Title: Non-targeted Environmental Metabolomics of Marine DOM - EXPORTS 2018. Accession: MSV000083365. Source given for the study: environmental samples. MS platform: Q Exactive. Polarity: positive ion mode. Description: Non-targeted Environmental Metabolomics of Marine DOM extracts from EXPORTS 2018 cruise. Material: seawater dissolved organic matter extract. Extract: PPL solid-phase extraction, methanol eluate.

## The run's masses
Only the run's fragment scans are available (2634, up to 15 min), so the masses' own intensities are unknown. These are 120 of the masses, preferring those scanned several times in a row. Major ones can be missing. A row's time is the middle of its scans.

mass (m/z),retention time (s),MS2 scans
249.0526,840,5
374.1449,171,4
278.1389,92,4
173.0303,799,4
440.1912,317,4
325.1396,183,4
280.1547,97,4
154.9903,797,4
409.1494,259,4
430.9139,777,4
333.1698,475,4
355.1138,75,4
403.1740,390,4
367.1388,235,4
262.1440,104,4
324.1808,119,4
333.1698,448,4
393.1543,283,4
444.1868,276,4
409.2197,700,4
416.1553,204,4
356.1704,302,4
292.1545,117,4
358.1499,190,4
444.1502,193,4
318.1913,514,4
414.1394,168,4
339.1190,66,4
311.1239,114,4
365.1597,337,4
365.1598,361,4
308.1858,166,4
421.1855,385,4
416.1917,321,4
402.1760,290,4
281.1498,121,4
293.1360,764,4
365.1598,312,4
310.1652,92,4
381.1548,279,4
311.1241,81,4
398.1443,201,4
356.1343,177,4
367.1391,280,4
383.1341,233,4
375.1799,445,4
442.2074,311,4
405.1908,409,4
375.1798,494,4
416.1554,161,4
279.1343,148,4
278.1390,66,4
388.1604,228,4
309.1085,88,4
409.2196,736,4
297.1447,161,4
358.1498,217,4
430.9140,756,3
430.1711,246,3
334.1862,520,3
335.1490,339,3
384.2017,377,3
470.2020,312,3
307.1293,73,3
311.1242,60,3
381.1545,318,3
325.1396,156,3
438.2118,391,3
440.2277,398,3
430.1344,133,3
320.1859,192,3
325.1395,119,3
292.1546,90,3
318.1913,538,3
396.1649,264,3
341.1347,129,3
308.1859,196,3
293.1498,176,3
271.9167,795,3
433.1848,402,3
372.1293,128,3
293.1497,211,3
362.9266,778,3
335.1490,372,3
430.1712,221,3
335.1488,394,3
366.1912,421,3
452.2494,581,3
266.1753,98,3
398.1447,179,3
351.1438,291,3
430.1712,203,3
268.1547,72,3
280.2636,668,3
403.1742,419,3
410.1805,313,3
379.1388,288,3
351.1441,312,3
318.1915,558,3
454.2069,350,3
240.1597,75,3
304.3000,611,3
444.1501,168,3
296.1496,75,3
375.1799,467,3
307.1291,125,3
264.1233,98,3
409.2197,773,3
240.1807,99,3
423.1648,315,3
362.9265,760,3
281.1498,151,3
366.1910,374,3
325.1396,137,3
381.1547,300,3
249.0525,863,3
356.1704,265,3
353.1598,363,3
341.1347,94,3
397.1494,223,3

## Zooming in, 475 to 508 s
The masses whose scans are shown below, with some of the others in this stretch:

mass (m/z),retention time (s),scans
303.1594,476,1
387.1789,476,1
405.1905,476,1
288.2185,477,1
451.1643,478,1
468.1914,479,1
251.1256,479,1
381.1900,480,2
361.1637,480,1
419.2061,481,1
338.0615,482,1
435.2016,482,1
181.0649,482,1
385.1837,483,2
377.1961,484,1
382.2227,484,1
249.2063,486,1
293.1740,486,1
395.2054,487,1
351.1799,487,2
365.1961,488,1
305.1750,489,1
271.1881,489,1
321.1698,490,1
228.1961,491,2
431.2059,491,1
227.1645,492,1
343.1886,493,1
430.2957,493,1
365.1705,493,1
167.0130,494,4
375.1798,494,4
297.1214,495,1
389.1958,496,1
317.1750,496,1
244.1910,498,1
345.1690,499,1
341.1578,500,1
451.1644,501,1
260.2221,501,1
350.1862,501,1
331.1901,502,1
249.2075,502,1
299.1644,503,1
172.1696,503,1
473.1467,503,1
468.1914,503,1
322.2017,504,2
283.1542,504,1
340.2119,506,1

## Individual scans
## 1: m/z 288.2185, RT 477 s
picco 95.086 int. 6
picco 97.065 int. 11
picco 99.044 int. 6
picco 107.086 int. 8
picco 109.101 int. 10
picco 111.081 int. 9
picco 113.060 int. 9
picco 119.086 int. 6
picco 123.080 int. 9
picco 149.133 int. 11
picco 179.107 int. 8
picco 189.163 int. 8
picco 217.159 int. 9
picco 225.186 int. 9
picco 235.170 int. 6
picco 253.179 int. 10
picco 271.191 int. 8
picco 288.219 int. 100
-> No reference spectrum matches. Formula: undetermined. Precursor loses NH3 to 271.191. Fragments with one fitting formula: 113.060 C6H9O2+, 111.081 C7H11O+, 109.101 C8H13+, 99.044 C5H7O2+, 97.065 C6H9O+, 95.086 C7H11+.

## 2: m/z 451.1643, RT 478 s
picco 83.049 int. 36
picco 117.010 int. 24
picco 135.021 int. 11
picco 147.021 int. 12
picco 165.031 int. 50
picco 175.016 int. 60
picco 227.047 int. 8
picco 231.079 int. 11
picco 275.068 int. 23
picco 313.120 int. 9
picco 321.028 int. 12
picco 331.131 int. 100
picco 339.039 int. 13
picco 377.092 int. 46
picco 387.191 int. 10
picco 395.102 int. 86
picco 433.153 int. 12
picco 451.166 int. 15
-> Tentative composition C19H33O8P2+. (p = 0.61).
Peak assignments: 83.049 = C5H7O+; 135.021 = C4H8O3P+; 147.021 = C5H8O3P+; 165.031 = C5H10O4P+; 175.016 = C6H8O4P+; 227.047 = C10H12O4P+; 231.079 = C10H16O4P+; 313.120 = C15H22O5P+; 339.039 = C11H17O8P2+; 377.092 = C15H23O7P2+ (C4H10O lost); 395.102 = C15H25O8P2+ (C4H8 lost); 433.153 = C19H31O7P2+ (H2O lost); 451.166 = C19H33O8P2+ (precursor)

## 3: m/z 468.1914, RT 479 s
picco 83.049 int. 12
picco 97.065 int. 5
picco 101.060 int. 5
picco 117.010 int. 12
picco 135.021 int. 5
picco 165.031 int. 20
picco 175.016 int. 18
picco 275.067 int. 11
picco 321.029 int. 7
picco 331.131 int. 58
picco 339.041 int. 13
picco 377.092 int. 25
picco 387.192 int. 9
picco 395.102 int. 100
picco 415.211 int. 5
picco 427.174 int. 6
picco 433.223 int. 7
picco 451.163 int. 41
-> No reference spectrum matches. Formula: undetermined. Fragments with one fitting formula: 97.065 C6H9O+, 83.049 C5H7O+.

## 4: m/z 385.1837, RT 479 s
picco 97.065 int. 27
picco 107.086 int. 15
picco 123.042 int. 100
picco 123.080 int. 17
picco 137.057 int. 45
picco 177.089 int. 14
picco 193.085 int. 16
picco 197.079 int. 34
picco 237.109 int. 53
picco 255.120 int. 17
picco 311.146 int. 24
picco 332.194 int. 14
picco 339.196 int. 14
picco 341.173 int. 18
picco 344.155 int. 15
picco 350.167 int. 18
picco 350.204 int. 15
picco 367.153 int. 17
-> Tentative composition C17H30NaO8+. (p = 0.65).
Peak assignments: 97.065 = C6H9O+; 107.086 = C8H11+; 123.042 = C5H8NaO2+; 137.057 = C6H10NaO2+; 177.089 = C9H14NaO2+; 197.079 = C8H14NaO4+; 237.109 = C11H18NaO4+; 255.120 = C11H20NaO5+; 311.146 = C14H24NaO6+ (C3H6O2 lost)

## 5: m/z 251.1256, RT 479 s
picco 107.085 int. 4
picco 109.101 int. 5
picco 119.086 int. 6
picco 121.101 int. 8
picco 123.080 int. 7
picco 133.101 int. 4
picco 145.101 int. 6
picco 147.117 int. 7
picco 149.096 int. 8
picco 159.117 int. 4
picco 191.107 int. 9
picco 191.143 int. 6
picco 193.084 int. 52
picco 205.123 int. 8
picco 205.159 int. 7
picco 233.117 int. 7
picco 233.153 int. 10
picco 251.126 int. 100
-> Tentative composition C12H20NaO4+. (p = 0.85).
Peak assignments: 107.085 = C8H11+; 109.101 = C8H13+; 119.086 = C9H11+; 121.101 = C9H13+; 133.101 = C10H13+; 145.101 = C11H13+; 147.117 = C11H15+; 149.096 = C10H13O+; 159.117 = C12H15+; 191.107 = C12H15O2+; 193.084 = C9H14NaO3+ (C3H6O lost); 251.126 = C12H20NaO4+ (precursor)

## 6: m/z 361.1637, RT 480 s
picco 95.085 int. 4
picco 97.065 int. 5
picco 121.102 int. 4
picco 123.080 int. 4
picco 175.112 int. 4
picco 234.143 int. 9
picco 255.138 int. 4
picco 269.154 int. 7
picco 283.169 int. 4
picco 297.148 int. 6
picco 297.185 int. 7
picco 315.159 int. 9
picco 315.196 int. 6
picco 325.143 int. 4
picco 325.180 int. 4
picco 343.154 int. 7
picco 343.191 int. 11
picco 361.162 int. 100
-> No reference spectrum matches. Formula: undetermined. Precursor loses H2O to 343.154, 2 H2O to 325.143, CH2O2 to 315.159, CH2O2 + H2O to 297.148. Fragments with one fitting formula: 121.102 C9H13+, 97.065 C6H9O+, 95.085 C7H11+.

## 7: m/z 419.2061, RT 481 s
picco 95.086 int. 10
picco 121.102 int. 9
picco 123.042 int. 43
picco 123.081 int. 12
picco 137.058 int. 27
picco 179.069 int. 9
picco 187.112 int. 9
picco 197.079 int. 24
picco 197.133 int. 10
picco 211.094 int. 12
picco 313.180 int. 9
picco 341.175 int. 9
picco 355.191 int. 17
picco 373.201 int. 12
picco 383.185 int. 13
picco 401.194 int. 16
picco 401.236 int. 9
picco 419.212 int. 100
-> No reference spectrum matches. Formula: undetermined. Precursor loses 2 H2O to 383.185, CH2O2 to 373.201, CH2O2 + H2O to 355.191. Fragments with one fitting formula: 121.102 C9H13+, 95.086 C7H11+.

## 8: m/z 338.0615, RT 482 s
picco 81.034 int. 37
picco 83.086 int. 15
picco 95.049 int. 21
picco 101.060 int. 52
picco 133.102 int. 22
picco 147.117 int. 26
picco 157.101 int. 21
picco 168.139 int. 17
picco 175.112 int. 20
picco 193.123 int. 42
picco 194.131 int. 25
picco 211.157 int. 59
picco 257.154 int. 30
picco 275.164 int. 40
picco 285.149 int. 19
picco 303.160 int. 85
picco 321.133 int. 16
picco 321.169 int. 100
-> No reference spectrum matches. Formula: undetermined. Fragments with one fitting formula: 133.102 C10H13+, 101.060 C5H9O2+, 95.049 C6H7O+, 83.086 C6H11+, 81.034 C5H5O+.

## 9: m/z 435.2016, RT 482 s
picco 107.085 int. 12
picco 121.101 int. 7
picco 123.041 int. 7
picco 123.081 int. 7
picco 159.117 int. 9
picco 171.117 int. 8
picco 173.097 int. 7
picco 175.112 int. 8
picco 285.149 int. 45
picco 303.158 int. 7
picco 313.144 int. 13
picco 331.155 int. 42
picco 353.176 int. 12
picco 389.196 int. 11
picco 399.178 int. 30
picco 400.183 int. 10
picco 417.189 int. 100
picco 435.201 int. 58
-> Likely formula C23H30O8 ([M+H]+, ion C23H31O8+). (p = 0.80).
Peak assignments: 107.085 = C8H11+; 121.101 = C9H13+; 159.117 = C12H15+; 171.117 = C13H15+; 173.097 = C12H13O+; 175.112 = C12H15O+; 285.149 = C18H21O3+; 313.144 = C19H21O4+; 331.155 = C19H23O5+; 353.176 = C22H25O4+; 389.196 = C22H29O6+ (CH2O2 lost); 435.201 = C23H31O8+ (precursor)

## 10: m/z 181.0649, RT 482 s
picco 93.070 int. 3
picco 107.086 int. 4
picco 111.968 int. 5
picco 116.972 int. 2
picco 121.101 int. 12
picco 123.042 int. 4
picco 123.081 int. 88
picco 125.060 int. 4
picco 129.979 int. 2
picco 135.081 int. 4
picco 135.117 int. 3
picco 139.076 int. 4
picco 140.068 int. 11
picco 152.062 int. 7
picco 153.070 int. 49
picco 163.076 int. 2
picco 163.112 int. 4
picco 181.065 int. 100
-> Tentative composition C13H9O+.

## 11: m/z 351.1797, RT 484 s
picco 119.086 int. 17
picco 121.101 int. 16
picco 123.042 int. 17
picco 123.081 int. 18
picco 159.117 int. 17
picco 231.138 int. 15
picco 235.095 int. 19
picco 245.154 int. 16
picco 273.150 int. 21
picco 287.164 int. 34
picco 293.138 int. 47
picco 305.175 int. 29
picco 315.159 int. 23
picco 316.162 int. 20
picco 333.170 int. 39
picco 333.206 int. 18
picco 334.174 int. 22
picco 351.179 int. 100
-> Likely formula C19H26O6 ([M+H]+, ion C19H27O6+). (p = 0.93).
Peak assignments: 119.086 = C9H11+; 121.101 = C9H13+; 159.117 = C12H15+; 231.138 = C15H19O2+; 245.154 = C16H21O2+; 287.164 = C18H23O3+ (CH2O2 + H2O lost); 305.175 = C18H25O4+ (CH2O2 lost); 315.159 = C19H23O4+ (2 H2O lost); 333.170 = C19H25O5+ (H2O lost); 351.179 = C19H27O6+ (precursor)

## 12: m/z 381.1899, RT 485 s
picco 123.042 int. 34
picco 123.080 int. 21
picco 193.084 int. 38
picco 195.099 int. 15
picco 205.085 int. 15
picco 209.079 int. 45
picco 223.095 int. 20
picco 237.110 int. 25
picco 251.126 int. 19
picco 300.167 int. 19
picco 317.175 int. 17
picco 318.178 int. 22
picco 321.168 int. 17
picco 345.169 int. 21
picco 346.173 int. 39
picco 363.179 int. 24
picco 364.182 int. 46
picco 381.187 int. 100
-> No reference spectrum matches. Formula: undetermined. Precursor loses H2O to 363.179, 2 H2O to 345.169, C2H4O2 to 321.168, CH2O2 + H2O to 317.175.

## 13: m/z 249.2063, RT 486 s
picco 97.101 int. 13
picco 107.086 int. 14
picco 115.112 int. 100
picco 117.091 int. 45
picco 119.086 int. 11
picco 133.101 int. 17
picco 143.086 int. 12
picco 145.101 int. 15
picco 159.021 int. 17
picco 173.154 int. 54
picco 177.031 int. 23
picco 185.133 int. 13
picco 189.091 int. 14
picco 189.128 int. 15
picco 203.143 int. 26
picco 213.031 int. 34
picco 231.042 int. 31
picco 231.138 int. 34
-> Likely formula C13H28O4 ([M+H]+, ion C13H29O4+).

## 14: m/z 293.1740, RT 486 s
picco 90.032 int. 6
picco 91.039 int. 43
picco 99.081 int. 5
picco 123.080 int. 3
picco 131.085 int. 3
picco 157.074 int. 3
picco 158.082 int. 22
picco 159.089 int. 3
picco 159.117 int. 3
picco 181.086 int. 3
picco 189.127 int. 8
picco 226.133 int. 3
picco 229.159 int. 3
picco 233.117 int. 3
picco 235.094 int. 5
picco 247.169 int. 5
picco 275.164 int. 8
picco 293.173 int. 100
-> Composition C17H25O4+; not identified further. A better scan would help confirm this. (p = 0.92).
Peak assignments: 91.039 = C3H7O3+; 99.081 = C6H11O+; 131.085 = C10H11+; 159.117 = C12H15+; 181.086 = C10H13O3+; 189.127 = C13H17O+; 229.159 = C16H21O+ (CH2O2 + H2O lost); 233.117 = C14H17O3+ (C3H8O lost); 247.169 = C16H23O2+ (CH2O2 lost); 275.164 = C17H23O3+ (H2O lost); 293.173 = C17H25O4+ (precursor)

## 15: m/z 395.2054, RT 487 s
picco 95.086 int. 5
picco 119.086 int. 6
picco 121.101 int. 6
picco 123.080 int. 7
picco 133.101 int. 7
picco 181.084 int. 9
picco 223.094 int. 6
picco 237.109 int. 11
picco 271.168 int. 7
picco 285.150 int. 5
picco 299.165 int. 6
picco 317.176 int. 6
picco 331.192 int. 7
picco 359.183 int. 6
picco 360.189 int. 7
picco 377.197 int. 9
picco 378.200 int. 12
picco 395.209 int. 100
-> Tentative composition C21H31O7+. A better scan would help confirm this. (p = 0.80).
Peak assignments: 95.086 = C7H11+; 119.086 = C9H11+; 121.101 = C9H13+; 133.101 = C10H13+; 285.150 = C18H21O3+; 299.165 = C19H23O3+; 317.176 = C19H25O4+ (C2H6O3 lost); 377.197 = C21H29O6+ (H2O lost); 395.209 = C21H31O7+ (precursor)

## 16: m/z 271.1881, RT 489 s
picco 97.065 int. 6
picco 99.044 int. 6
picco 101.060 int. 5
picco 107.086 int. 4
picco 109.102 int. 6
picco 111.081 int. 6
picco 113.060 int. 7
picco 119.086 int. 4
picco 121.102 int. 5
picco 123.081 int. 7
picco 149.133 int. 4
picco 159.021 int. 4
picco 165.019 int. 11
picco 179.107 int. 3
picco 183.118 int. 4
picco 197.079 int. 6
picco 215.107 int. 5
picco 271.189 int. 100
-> Comes out with scan 13, and the two masses fit one molecule, C13H28O4, as [M+H]+ there and [M+Na]+ here. So this ion is probably C13H28NaO4+.
Peak assignments: 97.065 = C6H9O+; 99.044 = C5H7O2+; 101.060 = C5H9O2+; 107.086 = C8H11+; 109.102 = C8H13+; 111.081 = C7H11O+; 113.060 = C6H9O2+; 119.086 = C9H11+; 121.102 = C9H13+; 149.133 = C11H17+; 271.189 = C13H28NaO4+ (precursor)

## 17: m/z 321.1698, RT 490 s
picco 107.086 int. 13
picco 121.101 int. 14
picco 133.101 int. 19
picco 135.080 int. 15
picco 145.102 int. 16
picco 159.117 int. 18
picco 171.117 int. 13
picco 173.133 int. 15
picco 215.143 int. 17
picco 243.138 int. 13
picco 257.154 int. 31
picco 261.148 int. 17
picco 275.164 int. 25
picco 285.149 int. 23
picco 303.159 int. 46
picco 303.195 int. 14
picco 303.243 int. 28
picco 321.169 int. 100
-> Likely formula C18H24O5 ([M+H]+, ion C18H25O5+). (p = 0.87).
Peak assignments: 107.086 = C8H11+; 121.101 = C9H13+; 133.101 = C10H13+; 135.080 = C9H11O+; 145.102 = C11H13+; 159.117 = C12H15+; 171.117 = C13H15+; 173.133 = C13H17+; 215.143 = C15H19O+; 243.138 = C16H19O2+ (C2H6O3 lost); 257.154 = C17H21O2+ (CH2O2 + H2O lost); 261.148 = C16H21O3+ (C2H4O2 lost); 275.164 = C17H23O3+ (CH2O2 lost); 285.149 = C18H21O3+ (2 H2O lost); 303.159 = C18H23O4+ (H2O lost); 321.169 = C18H25O5+ (precursor)

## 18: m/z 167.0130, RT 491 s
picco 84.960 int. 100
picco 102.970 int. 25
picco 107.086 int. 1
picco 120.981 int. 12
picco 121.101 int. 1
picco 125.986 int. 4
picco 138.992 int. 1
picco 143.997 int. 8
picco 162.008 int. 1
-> Likely inorganic or metal-containing ion. (p = 0.80)

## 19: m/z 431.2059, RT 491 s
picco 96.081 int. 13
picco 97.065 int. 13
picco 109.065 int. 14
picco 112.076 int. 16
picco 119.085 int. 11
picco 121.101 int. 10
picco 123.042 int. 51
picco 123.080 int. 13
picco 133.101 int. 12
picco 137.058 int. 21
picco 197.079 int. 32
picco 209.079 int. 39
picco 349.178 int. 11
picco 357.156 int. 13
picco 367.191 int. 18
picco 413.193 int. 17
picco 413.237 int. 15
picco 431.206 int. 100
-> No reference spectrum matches. Formula: undetermined. Fragments with one fitting formula: 133.101 C10H13+, 121.101 C9H13+, 119.085 C9H11+, 112.076 C6H10NO+, 109.065 C7H9O+, 97.065 C6H9O+, 96.081 C6H10N+.

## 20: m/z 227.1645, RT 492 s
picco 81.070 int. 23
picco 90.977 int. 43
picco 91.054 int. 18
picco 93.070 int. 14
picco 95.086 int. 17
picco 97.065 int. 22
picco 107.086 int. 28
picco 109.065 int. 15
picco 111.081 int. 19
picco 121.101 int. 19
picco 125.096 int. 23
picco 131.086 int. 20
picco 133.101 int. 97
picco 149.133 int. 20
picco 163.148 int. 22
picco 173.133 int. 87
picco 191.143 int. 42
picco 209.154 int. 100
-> Composition C13H23O3+; not identified further. (p = 1.00).
Peak assignments: 81.070 = C6H9+; 91.054 = C7H7+; 93.070 = C7H9+; 95.086 = C7H11+; 97.065 = C6H9O+; 107.086 = C8H11+; 109.065 = C7H9O+; 111.081 = C7H11O+; 121.101 = C9H13+; 125.096 = C8H13O+; 131.086 = C10H11+; 133.101 = C10H13+; 149.133 = C11H17+ (C2H6O3 lost); 163.148 = C12H19+ (CH2O2 + H2O lost); 173.133 = C13H17+ (3 H2O lost); 191.143 = C13H19O+ (2 H2O lost); 209.154 = C13H21O2+ (H2O lost)

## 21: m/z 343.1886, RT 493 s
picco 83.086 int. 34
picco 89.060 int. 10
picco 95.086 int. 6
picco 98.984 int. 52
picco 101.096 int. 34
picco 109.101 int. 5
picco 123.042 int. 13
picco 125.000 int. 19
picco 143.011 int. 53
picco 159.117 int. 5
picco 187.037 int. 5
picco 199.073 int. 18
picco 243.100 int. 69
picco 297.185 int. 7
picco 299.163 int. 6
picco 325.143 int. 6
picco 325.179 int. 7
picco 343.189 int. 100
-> Tentatively bis(2-butoxyethyl) 2-hydroxyethyl phosphate, CCCCOCCOP(=O)(OCCO)OCCOCCCC (C14H31O7P, [M+H]+). (p = 0.60). Class: Organic phosphoric acids and derivatives.
Possible structures for C14H31O7P [M+H]+ (probability): bis(2-butoxyethyl) 2-hydroxyethyl phosphate, CCCCOCCOP(=O)(OCCO)OCCOCCCC: 60%; CCCCOCCOCCOP(=O)(O)OCCOCCCC (in silico): 5%; not listed: 35%
Peak assignments: 83.086 = C6H11+; 89.060 = C4H9O2+; 95.086 = C7H11+; 98.984 = H4O4P+; 101.096 = C6H13O+; 109.101 = C8H13+; 125.000 = C2H6O4P+; 143.011 = C2H8O5P+; 159.117 = C12H15+; 187.037 = C4H12O6P+; 199.073 = C6H16O5P+; 243.100 = C8H20O6P+; 343.189 = C14H32O7P+ (precursor)

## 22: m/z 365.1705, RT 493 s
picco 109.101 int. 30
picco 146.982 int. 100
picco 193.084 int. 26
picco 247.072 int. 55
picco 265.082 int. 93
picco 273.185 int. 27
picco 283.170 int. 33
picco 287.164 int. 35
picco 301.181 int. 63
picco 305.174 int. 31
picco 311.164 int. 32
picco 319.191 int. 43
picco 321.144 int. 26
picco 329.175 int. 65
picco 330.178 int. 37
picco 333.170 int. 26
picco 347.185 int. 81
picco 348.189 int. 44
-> Elutes with scan 21, and the two masses fit one molecule, C14H31O7P, as [M+H]+ there and [M+Na]+ here. Going by this scan only: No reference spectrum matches. Formula: undetermined. Fragments with one fitting formula: 109.101 C8H13+.

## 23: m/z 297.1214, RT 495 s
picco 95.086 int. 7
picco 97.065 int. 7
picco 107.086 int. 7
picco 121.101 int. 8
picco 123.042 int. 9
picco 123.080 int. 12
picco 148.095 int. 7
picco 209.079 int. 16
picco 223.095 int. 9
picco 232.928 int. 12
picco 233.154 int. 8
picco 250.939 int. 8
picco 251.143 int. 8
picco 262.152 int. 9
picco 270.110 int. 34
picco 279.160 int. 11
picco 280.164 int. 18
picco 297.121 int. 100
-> Likely formula C15H18N2O3 ([M+Na]+, ion C15H18N2NaO3+). A better scan would help confirm this. (p = 0.91).
Peak assignments: 95.086 = C7H11+; 97.065 = C6H9O+; 107.086 = C8H11+; 121.101 = C9H13+; 123.042 = C5H8NaO2+; 270.110 = C14H17NNaO3+ (HCN lost); 297.121 = C15H18N2NaO3+ (precursor)

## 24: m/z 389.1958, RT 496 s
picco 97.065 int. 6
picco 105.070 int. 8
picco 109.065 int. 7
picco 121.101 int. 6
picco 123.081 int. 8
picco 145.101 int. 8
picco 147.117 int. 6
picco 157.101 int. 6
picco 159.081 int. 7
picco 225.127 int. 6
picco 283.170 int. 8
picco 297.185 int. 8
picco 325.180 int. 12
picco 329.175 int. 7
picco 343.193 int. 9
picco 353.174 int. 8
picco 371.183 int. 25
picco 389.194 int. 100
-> Likely formula C22H28O6 ([M+H]+, ion C22H29O6+). (p = 0.84).
Possible structures for C22H28O6 [M+H]+ (probability): Quassin, COC1=CC(C)C2CC3OC(=O)CC4C(C)=C(OC)C(=O)C(C2(C)C1=O)C34C: 29%; COC1=CC(C)C2CC3OC(=O)C=C4C(C)C5OCOC5C(C43C)C2(C)C1=O: 5%; not listed: 66%
Peak assignments: 97.065 = C6H9O+; 105.070 = C8H9+; 109.065 = C7H9O+; 121.101 = C9H13+; 145.101 = C11H13+; 147.117 = C11H15+; 157.101 = C12H13+; 159.081 = C11H11O+; 225.127 = C16H17O+; 283.170 = C19H23O2+; 297.185 = C20H25O2+ (C2H4O4 lost); 325.180 = C21H25O3+ (CH2O2 + H2O lost); 329.175 = C20H25O4+ (C2H4O2 lost); 389.194 = C22H29O6+ (precursor)

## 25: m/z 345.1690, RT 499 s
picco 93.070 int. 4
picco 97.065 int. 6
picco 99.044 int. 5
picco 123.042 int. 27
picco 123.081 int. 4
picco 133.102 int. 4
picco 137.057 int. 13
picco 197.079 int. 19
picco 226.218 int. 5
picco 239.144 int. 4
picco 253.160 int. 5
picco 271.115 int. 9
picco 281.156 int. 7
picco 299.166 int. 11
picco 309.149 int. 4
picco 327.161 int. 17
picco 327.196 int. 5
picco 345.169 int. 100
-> Tentative composition C20H25O5+. A better scan would help confirm this.

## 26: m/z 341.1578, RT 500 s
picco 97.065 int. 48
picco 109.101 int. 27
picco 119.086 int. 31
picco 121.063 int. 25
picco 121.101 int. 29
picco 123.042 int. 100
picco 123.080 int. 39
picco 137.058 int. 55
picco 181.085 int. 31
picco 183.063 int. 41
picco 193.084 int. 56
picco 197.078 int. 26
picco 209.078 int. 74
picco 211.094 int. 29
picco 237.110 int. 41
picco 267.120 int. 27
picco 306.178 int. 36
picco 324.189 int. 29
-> Likely formula C15H26O7 ([M+Na]+, ion C15H26NaO7+). (p = 0.73).
Peak assignments: 97.065 = C6H9O+; 109.101 = C8H13+; 119.086 = C9H11+; 121.063 = C6H10NaO+; 121.101 = C9H13+; 123.042 = C5H8NaO2+; 137.058 = C6H10NaO2+; 181.085 = C8H14NaO3+; 183.063 = C7H12NaO4+; 193.084 = C9H14NaO3+; 197.078 = C8H14NaO4+; 209.078 = C9H14NaO4+; 211.094 = C9H16NaO4+; 237.110 = C11H18NaO4+; 267.120 = C12H20NaO5+ (C3H6O2 lost)

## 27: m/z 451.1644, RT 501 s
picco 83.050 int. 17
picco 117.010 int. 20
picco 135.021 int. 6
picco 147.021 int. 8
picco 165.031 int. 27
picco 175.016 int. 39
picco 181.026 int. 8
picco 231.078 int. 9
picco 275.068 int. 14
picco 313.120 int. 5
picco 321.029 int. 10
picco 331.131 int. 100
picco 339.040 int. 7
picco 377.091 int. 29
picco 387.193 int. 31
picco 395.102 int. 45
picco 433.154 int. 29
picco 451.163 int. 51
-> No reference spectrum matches. Tentative formulas, best first: C19H33O8P2+ 0.83; C24H29NaO5P+ 0.12. If right, neutral C19H32O8P2, [M+H]+. Under C19H33O8P2+: assigned product ions: 433.154 C19H31O7P2+, 395.102 C15H25O8P2+, 377.091 C15H23O7P2+, 339.040 C11H17O8P2+, 321.029 C11H15O7P2+, 313.120 C15H22O5P+, 231.078 C10H16O4P+, 181.026 C5H10O5P+, 175.016 C6H8O4P+, 165.031 C5H10O4P+, 147.021 C5H8O3P+, 135.021 C4H8O3P+. Precursor loses H2O to 433.154, C4H8 to 395.102.

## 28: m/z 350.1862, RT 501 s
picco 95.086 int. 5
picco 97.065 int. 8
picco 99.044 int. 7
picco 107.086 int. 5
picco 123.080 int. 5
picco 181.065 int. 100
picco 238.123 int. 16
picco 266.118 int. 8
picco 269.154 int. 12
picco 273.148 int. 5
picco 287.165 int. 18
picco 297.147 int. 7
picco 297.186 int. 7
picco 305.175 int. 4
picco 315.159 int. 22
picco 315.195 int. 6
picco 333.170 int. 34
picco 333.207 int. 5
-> Likely formula C21H23N3O2 ([M+H]+, ion C21H24N3O2+). (p = 0.95).
Peak assignments: 95.086 = C7H11+; 97.065 = C6H9O+; 99.044 = C5H7O2+; 107.086 = C8H11+; 181.065 = C13H9O+; 238.123 = C16H16NO+; 266.118 = C17H16NO2+ (C4H8N2 lost); 269.154 = C18H21O2+ (C3H3N3 lost)

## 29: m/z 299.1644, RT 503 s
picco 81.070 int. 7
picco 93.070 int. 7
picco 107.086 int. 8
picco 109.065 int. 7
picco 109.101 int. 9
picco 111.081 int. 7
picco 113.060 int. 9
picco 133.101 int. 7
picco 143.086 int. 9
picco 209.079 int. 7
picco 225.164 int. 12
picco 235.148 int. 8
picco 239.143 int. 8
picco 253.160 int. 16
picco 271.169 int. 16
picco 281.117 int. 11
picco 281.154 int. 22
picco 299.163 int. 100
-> Composition C19H23O3+; not identified further. May be an in-source fragment. (p = 0.93).
Peak assignments: 81.070 = C6H9+; 93.070 = C7H9+; 107.086 = C8H11+; 109.065 = C7H9O+; 109.101 = C8H13+; 111.081 = C7H11O+; 113.060 = C6H9O2+; 133.101 = C10H13+; 143.086 = C11H11+; 225.164 = C17H21+ (C2H2O3 lost); 235.148 = C18H19+ (CH2O2 + H2O lost); 239.143 = C17H19O+ (C2H4O2 lost); 271.169 = C18H23O2+ (CO lost); 281.154 = C19H21O2+ (H2O lost); 299.163 = C19H23O3+ (precursor)

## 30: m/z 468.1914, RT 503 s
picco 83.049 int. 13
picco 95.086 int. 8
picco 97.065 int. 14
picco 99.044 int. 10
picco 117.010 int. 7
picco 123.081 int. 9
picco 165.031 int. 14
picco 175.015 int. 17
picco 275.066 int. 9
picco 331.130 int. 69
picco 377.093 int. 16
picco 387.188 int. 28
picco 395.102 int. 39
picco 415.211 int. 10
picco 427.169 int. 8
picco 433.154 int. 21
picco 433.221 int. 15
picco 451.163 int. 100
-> Tentative composition C19H36NO8P2+.

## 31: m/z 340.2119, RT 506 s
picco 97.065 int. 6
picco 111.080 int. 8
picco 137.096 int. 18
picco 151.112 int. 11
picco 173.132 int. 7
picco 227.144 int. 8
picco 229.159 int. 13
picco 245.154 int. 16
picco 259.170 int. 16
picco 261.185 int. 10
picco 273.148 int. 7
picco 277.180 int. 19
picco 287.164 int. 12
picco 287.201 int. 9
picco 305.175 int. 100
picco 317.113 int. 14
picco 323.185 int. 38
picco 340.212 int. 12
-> Likely formula C18H26O5 ([M+NH4]+, ion C18H30NO5+). (p = 0.97).
Peak assignments: 97.065 = C6H9O+; 111.080 = C7H11O+; 137.096 = C9H13O+; 151.112 = C10H15O+; 173.132 = C13H17+; 227.144 = C16H19O+; 229.159 = C16H21O+; 245.154 = C16H21O2+; 259.170 = C17H23O2+; 261.185 = C17H25O2+ (CH5NO3 lost); 273.148 = C17H21O3+; 277.180 = C17H25O3+ (CH5NO2 lost); 287.164 = C18H23O3+ (2 H2O + NH3 lost); 305.175 = C18H25O4+ (H2O + NH3 lost); 323.185 = C18H27O5+ (NH3 lost); 340.212 = C18H30NO5+ (precursor)

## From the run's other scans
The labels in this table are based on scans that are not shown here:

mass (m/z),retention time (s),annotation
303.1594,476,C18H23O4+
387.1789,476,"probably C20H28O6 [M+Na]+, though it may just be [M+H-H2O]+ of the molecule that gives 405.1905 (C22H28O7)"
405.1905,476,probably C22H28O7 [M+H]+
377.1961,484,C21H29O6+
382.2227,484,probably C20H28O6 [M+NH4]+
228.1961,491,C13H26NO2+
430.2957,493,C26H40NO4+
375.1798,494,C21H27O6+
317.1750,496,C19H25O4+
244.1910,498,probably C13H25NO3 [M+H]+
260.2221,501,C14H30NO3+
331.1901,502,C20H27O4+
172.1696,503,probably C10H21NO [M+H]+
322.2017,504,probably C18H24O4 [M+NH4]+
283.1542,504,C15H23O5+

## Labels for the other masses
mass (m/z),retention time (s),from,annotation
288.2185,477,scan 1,unassigned
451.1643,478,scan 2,tentatively C19H33O8P2+
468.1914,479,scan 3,unassigned
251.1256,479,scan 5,tentatively C12H20NaO4+
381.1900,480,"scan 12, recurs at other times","unassigned (perhaps background, or a peak's tail)"
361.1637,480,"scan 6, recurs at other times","unassigned (perhaps background, or a peak's tail)"
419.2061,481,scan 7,unassigned
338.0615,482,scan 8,unassigned
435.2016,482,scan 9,probably C23H30O8 [M+H]+
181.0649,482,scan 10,tentatively C13H9O+
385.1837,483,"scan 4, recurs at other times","tentatively C17H30NaO8+ (perhaps background, or a peak's tail)"
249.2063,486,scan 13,probably C13H28O4 [M+H]+
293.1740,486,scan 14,probably C17H25O4+
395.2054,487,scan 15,tentatively C21H31O7+
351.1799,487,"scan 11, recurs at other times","probably C19H26O6 [M+H]+ (perhaps background, or a peak's tail)"
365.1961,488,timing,probably [M+H]+ of the molecule that gives 382.2227 (C20H28O6)
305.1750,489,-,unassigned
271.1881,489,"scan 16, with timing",probably [M+Na]+ of the molecule that gives 249.2063 (C13H28O4)
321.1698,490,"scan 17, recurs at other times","probably C18H24O5 [M+H]+ (perhaps background, or a peak's tail)"
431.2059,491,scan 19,unassigned
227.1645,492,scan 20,C13H23O3+
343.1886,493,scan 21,"tentatively bis(2-butoxyethyl) 2-hydroxyethyl phosphate, C14H31O7P [M+H]+, usually a lab contaminant"
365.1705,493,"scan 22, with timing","probably [M+Na]+ of the molecule that gives 343.1886 (tentatively bis(2-butoxyethyl) 2-hydroxyethyl phosphate), usually a lab contaminant"
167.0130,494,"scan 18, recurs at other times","probably an inorganic or metal-containing ion (perhaps background, or a peak's tail)"
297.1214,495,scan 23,probably C15H18N2O3 [M+Na]+
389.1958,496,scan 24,probably C22H28O6 [M+H]+
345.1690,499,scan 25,tentatively C20H25O5+
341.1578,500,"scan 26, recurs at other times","probably C15H26O7 [M+Na]+ (perhaps background, or a peak's tail)"
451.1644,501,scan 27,unassigned
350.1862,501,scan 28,probably C21H23N3O2 [M+H]+
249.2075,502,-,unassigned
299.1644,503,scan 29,probably C19H23O3+
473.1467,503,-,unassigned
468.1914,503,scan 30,tentatively C19H36NO8P2+
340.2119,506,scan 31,probably C18H26O5 [M+NH4]+

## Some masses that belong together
- At 484 s, 2 masses probably come from one molecule, C20H28O6: 382.2227 [M+NH4]+ and 365.1961 [M+H]+.
- At 486 s, 2 masses probably come from one molecule, C13H28O4: 249.2063 [M+H]+ and 271.1881 [M+Na]+.
- At 493 s, 2 masses probably come from one molecule, tentatively bis(2-butoxyethyl) 2-hydroxyethyl phosphate (C14H31O7P), usually a lab contaminant: 343.1886 [M+H]+ and 365.1705 [M+Na]+.